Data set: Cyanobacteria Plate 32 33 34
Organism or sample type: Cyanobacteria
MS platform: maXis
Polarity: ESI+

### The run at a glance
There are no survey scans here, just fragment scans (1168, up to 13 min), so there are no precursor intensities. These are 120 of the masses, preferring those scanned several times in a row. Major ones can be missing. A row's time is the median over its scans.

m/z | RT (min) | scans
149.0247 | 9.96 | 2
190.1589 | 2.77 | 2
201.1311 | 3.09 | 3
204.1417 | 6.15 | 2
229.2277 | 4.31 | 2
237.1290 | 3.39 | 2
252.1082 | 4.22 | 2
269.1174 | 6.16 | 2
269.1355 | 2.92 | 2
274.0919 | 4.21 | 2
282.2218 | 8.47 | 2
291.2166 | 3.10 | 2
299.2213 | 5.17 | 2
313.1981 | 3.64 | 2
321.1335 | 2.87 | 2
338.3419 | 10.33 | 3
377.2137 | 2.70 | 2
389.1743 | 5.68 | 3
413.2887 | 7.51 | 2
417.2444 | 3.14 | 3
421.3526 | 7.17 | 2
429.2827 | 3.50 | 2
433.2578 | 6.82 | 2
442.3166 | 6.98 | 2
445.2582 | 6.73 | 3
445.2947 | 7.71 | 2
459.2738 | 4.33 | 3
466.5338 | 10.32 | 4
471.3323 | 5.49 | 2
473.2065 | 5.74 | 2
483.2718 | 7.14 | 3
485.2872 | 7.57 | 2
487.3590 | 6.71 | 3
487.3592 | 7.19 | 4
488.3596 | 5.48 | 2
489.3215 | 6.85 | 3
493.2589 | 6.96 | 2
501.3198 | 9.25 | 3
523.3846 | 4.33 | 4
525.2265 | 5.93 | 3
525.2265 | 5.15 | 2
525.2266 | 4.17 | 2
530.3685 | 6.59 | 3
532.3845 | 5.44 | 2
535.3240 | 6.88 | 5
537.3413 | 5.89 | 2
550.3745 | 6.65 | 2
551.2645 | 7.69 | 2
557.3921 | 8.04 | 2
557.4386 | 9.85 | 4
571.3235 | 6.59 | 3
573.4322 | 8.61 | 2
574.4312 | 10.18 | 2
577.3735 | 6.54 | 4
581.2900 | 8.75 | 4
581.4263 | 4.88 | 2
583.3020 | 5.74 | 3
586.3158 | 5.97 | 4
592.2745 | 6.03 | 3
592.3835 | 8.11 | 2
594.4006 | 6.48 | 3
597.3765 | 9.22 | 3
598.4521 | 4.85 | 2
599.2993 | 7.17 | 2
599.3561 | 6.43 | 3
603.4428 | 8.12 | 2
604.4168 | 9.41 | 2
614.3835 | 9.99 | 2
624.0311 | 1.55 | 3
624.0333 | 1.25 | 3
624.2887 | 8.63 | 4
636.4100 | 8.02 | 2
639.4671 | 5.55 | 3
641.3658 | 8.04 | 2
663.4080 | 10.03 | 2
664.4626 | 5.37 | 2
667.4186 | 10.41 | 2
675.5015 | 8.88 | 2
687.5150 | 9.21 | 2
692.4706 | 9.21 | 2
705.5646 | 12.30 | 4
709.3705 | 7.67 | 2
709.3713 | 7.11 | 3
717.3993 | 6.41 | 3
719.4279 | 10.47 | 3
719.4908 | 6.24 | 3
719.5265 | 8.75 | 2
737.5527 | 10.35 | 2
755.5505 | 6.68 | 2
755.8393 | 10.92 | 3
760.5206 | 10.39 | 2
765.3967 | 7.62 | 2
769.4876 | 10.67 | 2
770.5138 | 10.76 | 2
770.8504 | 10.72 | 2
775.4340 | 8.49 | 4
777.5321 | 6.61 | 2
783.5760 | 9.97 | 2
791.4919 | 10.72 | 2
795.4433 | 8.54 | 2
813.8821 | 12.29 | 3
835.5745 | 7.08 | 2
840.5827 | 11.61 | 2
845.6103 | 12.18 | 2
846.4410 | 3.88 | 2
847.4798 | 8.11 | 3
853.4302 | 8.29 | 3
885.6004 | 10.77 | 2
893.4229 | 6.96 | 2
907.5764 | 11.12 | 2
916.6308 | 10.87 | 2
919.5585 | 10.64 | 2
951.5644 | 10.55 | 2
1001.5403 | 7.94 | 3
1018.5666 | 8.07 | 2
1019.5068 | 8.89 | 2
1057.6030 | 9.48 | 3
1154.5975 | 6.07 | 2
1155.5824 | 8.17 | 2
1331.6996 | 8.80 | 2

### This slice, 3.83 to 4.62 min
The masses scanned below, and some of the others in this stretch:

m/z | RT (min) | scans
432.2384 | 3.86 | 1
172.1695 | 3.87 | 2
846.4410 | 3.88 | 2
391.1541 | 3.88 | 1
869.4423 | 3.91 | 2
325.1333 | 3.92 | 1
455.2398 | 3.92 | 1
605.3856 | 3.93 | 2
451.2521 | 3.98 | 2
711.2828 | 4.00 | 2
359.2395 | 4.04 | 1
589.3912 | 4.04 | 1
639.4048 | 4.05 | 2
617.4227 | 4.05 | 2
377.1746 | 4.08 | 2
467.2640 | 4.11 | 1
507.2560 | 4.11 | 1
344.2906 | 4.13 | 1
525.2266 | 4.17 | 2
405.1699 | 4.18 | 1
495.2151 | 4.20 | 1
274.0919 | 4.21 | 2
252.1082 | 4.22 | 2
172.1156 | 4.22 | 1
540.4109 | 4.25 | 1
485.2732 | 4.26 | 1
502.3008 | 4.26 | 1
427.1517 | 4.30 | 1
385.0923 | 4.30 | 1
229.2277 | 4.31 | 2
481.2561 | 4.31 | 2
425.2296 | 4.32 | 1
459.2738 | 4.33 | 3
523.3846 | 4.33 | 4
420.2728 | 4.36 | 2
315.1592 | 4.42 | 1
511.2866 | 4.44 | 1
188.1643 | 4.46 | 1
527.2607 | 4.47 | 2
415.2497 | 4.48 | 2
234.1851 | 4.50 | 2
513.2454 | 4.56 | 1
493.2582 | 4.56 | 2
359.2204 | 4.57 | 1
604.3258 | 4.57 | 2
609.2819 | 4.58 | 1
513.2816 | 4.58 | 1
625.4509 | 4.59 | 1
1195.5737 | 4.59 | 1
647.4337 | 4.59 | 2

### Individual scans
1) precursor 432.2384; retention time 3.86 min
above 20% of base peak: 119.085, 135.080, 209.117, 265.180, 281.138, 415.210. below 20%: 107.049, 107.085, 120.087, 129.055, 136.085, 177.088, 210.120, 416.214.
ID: Likely formula C24H30O6 ([M+NH4]+, ion C24H34NO6+). (p = 0.98).
Ranked candidates for C24H30O6 [M+NH4]+: CCc1ccc(C2OC3COC(c4ccc(CC)cc4)OC3C(C(O)CO)O2)cc1: 0.19; Dimethyldibenzylidene sorbitol, Cc1ccc(C2OC3COC(c4ccc(C)c(C)c4)OC3C(C(O)CO)O2)cc1C: 0.13; Cc1ccc(C2OCC(C(O)C(O)C3COC(c4ccc(C)c(C)c4)O3)O2)cc1C: 0.07; other: 0.61
Peak formulas, by exact mass: 107.049 C7H7O+; 107.085 C8H11+; 119.085 C9H11+; 129.055 C6H9O3+; 209.117 C12H17O3+; 265.180 C16H25O3+; 281.138 C15H21O5+; 415.210 C24H31O6+ (loss of NH3)

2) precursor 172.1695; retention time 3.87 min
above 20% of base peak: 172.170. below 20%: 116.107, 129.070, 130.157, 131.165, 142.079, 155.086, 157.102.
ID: Likely formula C10H21NO ([M+H]+, ion C10H22NO+).

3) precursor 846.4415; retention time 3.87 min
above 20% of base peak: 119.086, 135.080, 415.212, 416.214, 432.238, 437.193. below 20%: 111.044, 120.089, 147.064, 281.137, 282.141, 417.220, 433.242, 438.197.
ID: Elutes with scan 1, and together they fit one molecule, C24H30O6, as [M+NH4]+ there and [2M+NH4]+ here. That would make the ion C48H64NO12+.
Peak formulas, by exact mass: 119.086 C9H11+; 281.137 C15H21O5+; 415.212 C24H31O6+; 432.238 C24H34NO6+; 437.193 C26H29O6+

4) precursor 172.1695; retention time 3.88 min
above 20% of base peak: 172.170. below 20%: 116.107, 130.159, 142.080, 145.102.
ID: Likely formula C10H21NO ([M+H]+, ion C10H22NO+). (p = 0.90). Likely class: Carboxylic acids and derivatives.
Ranked candidates for C10H21NO [M+H]+: N,N-Dibutylacetamide, CCCCN(CCCC)C(C)=O: 0.29; other: 0.71
Peak formulas, by exact mass: 116.107 C6H14NO+ (loss of C4H8); 130.159 C8H20N+ (loss of C2H2O); 172.170 precursor

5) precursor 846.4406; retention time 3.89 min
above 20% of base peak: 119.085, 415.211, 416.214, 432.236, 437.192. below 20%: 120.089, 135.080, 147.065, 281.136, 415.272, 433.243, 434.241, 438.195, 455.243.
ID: Appears at about the same time as scan 1, and the two masses fit one molecule, C24H30O6, as [M+NH4]+ there and [2M+NH4]+ here. That would make the ion C48H64NO12+.
Peak formulas, by exact mass: 119.085 C9H11+; 147.065 C6H11O4+; 415.211 C24H31O6+; 416.214 C16H34NO11+; 432.236 C24H34NO6+; 433.243 C21H37O9+; 437.192 C33H25O+

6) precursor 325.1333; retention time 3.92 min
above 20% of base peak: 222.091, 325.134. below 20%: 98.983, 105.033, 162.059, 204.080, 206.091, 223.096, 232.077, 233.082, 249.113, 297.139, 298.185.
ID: Likely formula C22H16N2O ([M+H]+, ion C22H17N2O+). (p = 0.86).
Ranked candidates for C22H16N2O [M+H]+: O=C1C(=Nc2ccccc2)C=C(Nc2ccccc2)c2ccccc21: 0.15; other: 0.85
Peak formulas, by exact mass: 204.080 C15H10N+; 222.091 C15H12NO+; 232.077 C16H10NO+ (loss of C6H7N); 325.134 precursor

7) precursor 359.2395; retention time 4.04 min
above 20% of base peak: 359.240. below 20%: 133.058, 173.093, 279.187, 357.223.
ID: Tentative composition C17H36NaO6+. This ion alone may not settle the call.

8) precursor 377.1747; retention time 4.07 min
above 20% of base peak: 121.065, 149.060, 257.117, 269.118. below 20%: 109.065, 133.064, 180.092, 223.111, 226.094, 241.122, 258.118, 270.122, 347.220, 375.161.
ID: Fragments with one fitting formula: 121.065 C8H9O+, 109.065 C7H9O+. Formula candidates: C16H29N2O6S+, score 0.15. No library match.

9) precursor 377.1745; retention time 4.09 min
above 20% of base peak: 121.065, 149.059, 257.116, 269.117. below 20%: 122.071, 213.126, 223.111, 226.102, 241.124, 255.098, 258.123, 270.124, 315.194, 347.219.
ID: Fragments with one fitting formula: 121.065 C8H9O+. No confident formula. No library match.

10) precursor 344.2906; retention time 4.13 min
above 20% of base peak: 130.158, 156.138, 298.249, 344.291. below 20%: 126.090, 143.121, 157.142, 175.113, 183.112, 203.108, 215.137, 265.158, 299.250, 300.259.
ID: Precursor loses C2H6O to 298.249. Fragments with one fitting formula: 130.158 C8H20N+. Formula candidates: C18H38N3O3+, score 0.21. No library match.

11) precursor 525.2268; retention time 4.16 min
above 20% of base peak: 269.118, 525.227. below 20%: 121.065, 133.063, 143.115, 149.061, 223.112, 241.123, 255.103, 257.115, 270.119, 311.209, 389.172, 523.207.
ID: Tentative composition C33H33O6+. (p = 0.71).
Ranked candidates for C33H32O6 [M+H]+: Cc1cc(Cc2cc(C)c(O)c(C=O)c2)c(O)c(Cc2cc(C)cc(Cc3cc(C)c(O)c(C=O)c3)c2O)c1: 0.10; other: 0.90
Peak formulas, by exact mass: 121.065 C8H9O+; 223.112 C16H15O+; 241.123 C16H17O2+; 255.103 C16H15O3+; 269.118 C17H17O3+; 389.172 C25H25O4+; 525.227 precursor

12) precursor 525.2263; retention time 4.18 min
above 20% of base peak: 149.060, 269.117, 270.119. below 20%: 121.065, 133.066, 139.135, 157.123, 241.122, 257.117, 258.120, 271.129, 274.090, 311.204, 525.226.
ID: Tentative composition C33H33O6+. (p = 0.71).
Ranked candidates for C33H32O6 [M+H]+: Cc1cc(Cc2cc(C)c(O)c(C=O)c2)c(O)c(Cc2cc(C)cc(Cc3cc(C)c(O)c(C=O)c3)c2O)c1: 0.10; other: 0.90
Peak formulas, by exact mass: 121.065 C8H9O+; 149.060 C9H9O2+; 157.123 C9H17O2+; 241.122 C16H17O2+; 257.117 C16H17O3+; 269.117 C17H17O3+; 525.226 precursor

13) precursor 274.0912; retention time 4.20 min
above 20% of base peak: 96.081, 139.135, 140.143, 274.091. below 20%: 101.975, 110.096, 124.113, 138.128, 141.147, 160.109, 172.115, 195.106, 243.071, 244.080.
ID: Fragments with one fitting formula: 110.096 C7H12N+, 96.081 C6H10N+. No confident formula. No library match.

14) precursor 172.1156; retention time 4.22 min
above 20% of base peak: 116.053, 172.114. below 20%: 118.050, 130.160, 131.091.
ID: Likely formula C9H17NS ([M+H]+, ion C9H18NS+). (p = 0.86).
Ranked candidates for C9H17NS [M+H]+: CC1=NC(CC(C)C)SC1C: 0.15; other: 0.85
Peak formulas, by exact mass: 116.053 C5H10NS+ (loss of C4H8); 172.114 precursor

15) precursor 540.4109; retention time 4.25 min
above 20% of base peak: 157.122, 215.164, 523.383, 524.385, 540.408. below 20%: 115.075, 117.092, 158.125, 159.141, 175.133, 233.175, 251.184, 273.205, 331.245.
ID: Likely formula C27H54O9 ([M+NH4]+, ion C27H58NO9+). (p = 0.91).
Ranked candidates for C27H54O9 [M+NH4]+: C=CCOCC(C)OCC(C)OCC(C)OCC(C)OCC(C)OCC(C)OCC(C)OCC(C)O (in silico): 0.14; CCC(C)(C)C(=O)OCCCOCCCOCCCOCCCOCCCOCCCOCCCO: 0.08; C=CCOC(C)COC(C)COC(C)COC(C)COC(C)COC(C)COC(C)COC(C)CO (in silico): 0.06; other: 0.72
Peak formulas, by exact mass: 115.075 C6H11O2+; 117.092 C6H13O2+; 157.122 C9H17O2+; 175.133 C9H19O3+; 215.164 C12H23O3+; 233.175 C12H25O4+; 251.184 C12H27O5+; 273.205 C15H29O4+; 523.383 C27H55O9+ (loss of NH3); 540.408 precursor

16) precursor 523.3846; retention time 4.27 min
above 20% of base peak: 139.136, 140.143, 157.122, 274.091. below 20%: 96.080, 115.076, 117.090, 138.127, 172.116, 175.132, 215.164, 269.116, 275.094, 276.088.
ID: Comes out with scan 15, and together they fit one molecule, C27H54O9, as [M+NH4]+ there and [M+H]+ here. That would make the ion C27H55O9+.

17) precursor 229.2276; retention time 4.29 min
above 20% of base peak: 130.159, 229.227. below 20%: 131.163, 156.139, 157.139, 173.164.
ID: Likely formula C13H28N2O ([M+H]+, ion C13H29N2O+). (p = 1.00).
Ranked candidates for C13H28N2O [M+H]+: 1,1,3-tributylurea, CCCCNC(=O)N(CCCC)CCCC: 0.14; other: 0.86
Peak formulas, by exact mass: 130.159 C8H20N+ (loss of C5H9NO); 156.139 C9H18NO+ (loss of C4H11N); 229.227 precursor

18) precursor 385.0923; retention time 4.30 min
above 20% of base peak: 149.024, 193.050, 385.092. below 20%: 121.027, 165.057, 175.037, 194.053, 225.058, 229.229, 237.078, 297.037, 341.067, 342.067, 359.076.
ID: Ion formula C20H17O8+; adduct and structure open. (p = 0.94).
Peak formulas, by exact mass: 149.024 C8H5O3+; 193.050 C10H9O4+; 341.067 C18H13O7+ (loss of C2H4O); 359.076 C18H15O8+ (loss of C2H2); 385.092 precursor

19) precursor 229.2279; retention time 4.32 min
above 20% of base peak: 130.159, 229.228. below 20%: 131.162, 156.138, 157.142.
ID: Likely formula C13H28N2O ([M+H]+, ion C13H29N2O+). (p = 1.00).
Ranked candidates for C13H28N2O [M+H]+: 1,1,3-tributylurea, CCCCNC(=O)N(CCCC)CCCC: 0.14; other: 0.86
Peak formulas, by exact mass: 130.159 C8H20N+ (loss of C5H9NO); 156.138 C9H18NO+ (loss of C4H11N); 229.228 precursor

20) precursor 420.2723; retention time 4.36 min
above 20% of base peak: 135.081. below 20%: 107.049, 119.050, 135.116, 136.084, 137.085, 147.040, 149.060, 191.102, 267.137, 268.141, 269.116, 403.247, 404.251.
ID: No confident formula. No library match.

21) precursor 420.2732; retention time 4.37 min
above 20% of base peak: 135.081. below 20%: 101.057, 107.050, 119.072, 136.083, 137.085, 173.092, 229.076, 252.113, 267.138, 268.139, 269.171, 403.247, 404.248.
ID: Fragments with one fitting formula: 107.050 C7H7O+. No confident formula. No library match.

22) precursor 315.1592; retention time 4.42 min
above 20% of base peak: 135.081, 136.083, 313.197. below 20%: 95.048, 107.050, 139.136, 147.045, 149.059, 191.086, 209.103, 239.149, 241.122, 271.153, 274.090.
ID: Tentative composition C19H23O4+. (p = 0.86).
Peak formulas, by exact mass: 107.050 C7H7O+; 149.059 C9H9O2+; 241.122 C16H17O2+ (loss of C3H6O2)

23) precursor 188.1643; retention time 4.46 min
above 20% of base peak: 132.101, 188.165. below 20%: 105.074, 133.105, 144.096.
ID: Likely formula C10H21NO2 ([M+H]+, ion C10H22NO2+). (p = 0.95). Likely class: Carboxylic acids and derivatives.
Peak formulas, by exact mass: 132.101 C6H14NO2+ (loss of C4H8); 188.165 precursor

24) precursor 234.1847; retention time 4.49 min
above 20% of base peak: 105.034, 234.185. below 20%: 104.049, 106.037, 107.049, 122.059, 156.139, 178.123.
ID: Tentatively N,N-dibutylbenzamide, CCCCN(CCCC)C(=O)c1ccccc1 (C15H23NO, [M+H]+). (p = 0.51). Likely class: Benzene and substituted derivatives.
Ranked candidates for C15H23NO [M+H]+: N,N-dibutylbenzamide, CCCCN(CCCC)C(=O)c1ccccc1: 0.51; other: 0.49
Peak formulas, by exact mass: 104.049 C7H6N+; 105.034 C7H5O+; 107.049 C7H7O+; 122.059 C7H8NO+; 156.139 C9H18NO+ (loss of C6H6); 178.123 C11H16NO+ (loss of C4H8); 234.185 precursor

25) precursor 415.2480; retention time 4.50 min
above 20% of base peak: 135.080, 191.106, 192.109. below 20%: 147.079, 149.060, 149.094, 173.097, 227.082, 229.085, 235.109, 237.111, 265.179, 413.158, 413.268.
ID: Likely formula C25H34O5 ([M+H]+, ion C25H35O5+). (p = 0.80). Likely class: Benzene and substituted derivatives.
Ranked candidates for C25H34O5 [M+H]+: CCCCOCC(O)COc1ccc(C(C)(C)c2ccc(OCC3CO3)cc2)cc1: 0.48; other: 0.52
Peak formulas, by exact mass: 149.060 C9H9O2+; 191.106 C12H15O2+; 229.085 C14H13O3+; 237.111 C13H17O4+; 265.179 C16H25O3+

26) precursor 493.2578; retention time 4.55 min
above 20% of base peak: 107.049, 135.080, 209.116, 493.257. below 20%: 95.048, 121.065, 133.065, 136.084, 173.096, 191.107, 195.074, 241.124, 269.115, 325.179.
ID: Likely formula C30H36O6 ([M+H]+, ion C30H37O6+). (p = 0.88). Likely class: Benzene and substituted derivatives.
Ranked candidates for C30H36O6 [M+H]+: C=C(C)c1ccc(OCC(O)COc2ccc(C(C)(C)c3ccc(OCC(O)CO)cc3)cc2)cc1 (in silico): 0.18; other: 0.82
Peak formulas, by exact mass: 95.048 C6H7O+; 107.049 C7H7O+; 121.065 C8H9O+; 133.065 C9H9O+; 173.096 C12H13O+; 191.107 C12H15O2+; 209.116 C12H17O3+; 269.115 C17H17O3+; 325.179 C21H25O3+; 493.257 precursor

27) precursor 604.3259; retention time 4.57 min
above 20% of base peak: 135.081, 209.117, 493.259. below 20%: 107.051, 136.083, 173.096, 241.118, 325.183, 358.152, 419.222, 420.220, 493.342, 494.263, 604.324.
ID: Likely formula C36H42O7 ([M+NH4]+, ion C36H46NO7+). (p = 0.95). Likely class: Benzene and substituted derivatives.
Ranked candidates for C36H42O7 [M+NH4]+: CC(C)(c1ccc(O)cc1)c1ccc(OCC(O)COc2ccc(C(C)(C)c3ccc(OCC(O)CO)cc3)cc2)cc1: 0.44; CC(C)(c1ccc(OCC(O)CO)cc1)c1ccc(Oc2ccc(C(C)(C)c3ccc(OCC(O)CO)cc3)cc2)cc1: 0.09; other: 0.47
Peak formulas, by exact mass: 173.096 C12H13O+; 209.117 C12H17O3+; 419.222 C27H31O4+; 493.259 C30H37O6+; 604.324 precursor

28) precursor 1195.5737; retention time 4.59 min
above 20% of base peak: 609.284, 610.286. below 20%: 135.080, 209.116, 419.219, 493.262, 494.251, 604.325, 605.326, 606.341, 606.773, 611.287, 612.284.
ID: Appears at about the same time as scan 27, and the two masses fit one molecule, C36H42O7, as [M+NH4]+ there and [2M+Na]+ here. That would make the ion C72H84NaO14+.

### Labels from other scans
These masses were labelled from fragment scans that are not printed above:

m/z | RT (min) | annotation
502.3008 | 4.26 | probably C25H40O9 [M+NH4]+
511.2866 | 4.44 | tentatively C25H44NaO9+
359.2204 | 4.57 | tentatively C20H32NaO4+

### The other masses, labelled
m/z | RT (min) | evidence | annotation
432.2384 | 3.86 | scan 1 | probably C24H30O6 [M+NH4]+
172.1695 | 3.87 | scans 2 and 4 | probably C10H21NO [M+H]+
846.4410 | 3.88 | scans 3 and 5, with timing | probably [2M+NH4]+ of the molecule that gives 432.2384 (C24H30O6)
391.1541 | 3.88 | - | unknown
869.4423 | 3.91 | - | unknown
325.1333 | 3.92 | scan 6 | probably C22H16N2O [M+H]+
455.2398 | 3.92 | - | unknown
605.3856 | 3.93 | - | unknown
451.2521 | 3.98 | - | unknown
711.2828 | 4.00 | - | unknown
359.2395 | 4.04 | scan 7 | tentatively C17H36NaO6+
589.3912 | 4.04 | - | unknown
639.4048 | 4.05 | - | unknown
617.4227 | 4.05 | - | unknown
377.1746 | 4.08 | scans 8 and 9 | unknown
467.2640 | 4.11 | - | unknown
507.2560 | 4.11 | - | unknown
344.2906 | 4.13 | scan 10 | unknown
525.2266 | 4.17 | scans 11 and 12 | tentatively C33H33O6+
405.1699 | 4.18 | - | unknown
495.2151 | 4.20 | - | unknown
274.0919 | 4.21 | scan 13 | unknown
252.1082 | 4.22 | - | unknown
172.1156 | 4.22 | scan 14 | probably C9H17NS [M+H]+
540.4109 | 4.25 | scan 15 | probably C27H54O9 [M+NH4]+
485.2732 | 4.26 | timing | probably [M+H]+ of the molecule that gives 502.3008 (C25H40O9)
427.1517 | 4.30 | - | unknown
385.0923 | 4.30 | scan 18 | C20H17O8+
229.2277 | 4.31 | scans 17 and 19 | probably C13H28N2O [M+H]+
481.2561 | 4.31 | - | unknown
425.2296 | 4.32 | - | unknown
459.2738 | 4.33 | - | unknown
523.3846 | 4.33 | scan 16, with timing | probably [M+H]+ of the molecule that gives 540.4109 (C27H54O9)
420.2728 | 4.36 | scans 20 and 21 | unknown
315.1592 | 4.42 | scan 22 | tentatively C19H23O4+
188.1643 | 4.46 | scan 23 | probably C10H21NO2 [M+H]+
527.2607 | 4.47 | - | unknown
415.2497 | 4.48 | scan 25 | probably C25H34O5 [M+H]+
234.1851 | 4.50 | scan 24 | tentatively N,N-dibutylbenzamide, C15H23NO [M+H]+, usually a lab contaminant
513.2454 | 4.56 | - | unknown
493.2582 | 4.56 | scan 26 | probably C30H36O6 [M+H]+
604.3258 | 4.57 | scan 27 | probably C36H42O7 [M+NH4]+
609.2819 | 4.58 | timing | probably [M+Na]+ of the molecule that gives 604.3258 (C36H42O7)
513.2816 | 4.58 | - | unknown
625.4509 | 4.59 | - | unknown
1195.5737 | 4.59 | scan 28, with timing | probably [2M+Na]+ of the molecule that gives 604.3258 (C36H42O7)
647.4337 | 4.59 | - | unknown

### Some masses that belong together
- At 3.86 min, 2 masses probably come from one molecule, C24H30O6: 432.2384 [M+NH4]+ and 846.4410 [2M+NH4]+.
- At 4.25 min, 2 masses probably come from one molecule, C27H54O9: 540.4109 [M+NH4]+ and 523.3846 [M+H]+.
- At 4.26 min, 2 masses probably come from one molecule, C25H40O9: 502.3008 [M+NH4]+ and 485.2732 [M+H]+.
- At 4.57 min, 3 masses probably come from one molecule, C36H42O7: 604.3258 [M+NH4]+, 609.2819 [M+Na]+ and 1195.5737 [2M+Na]+.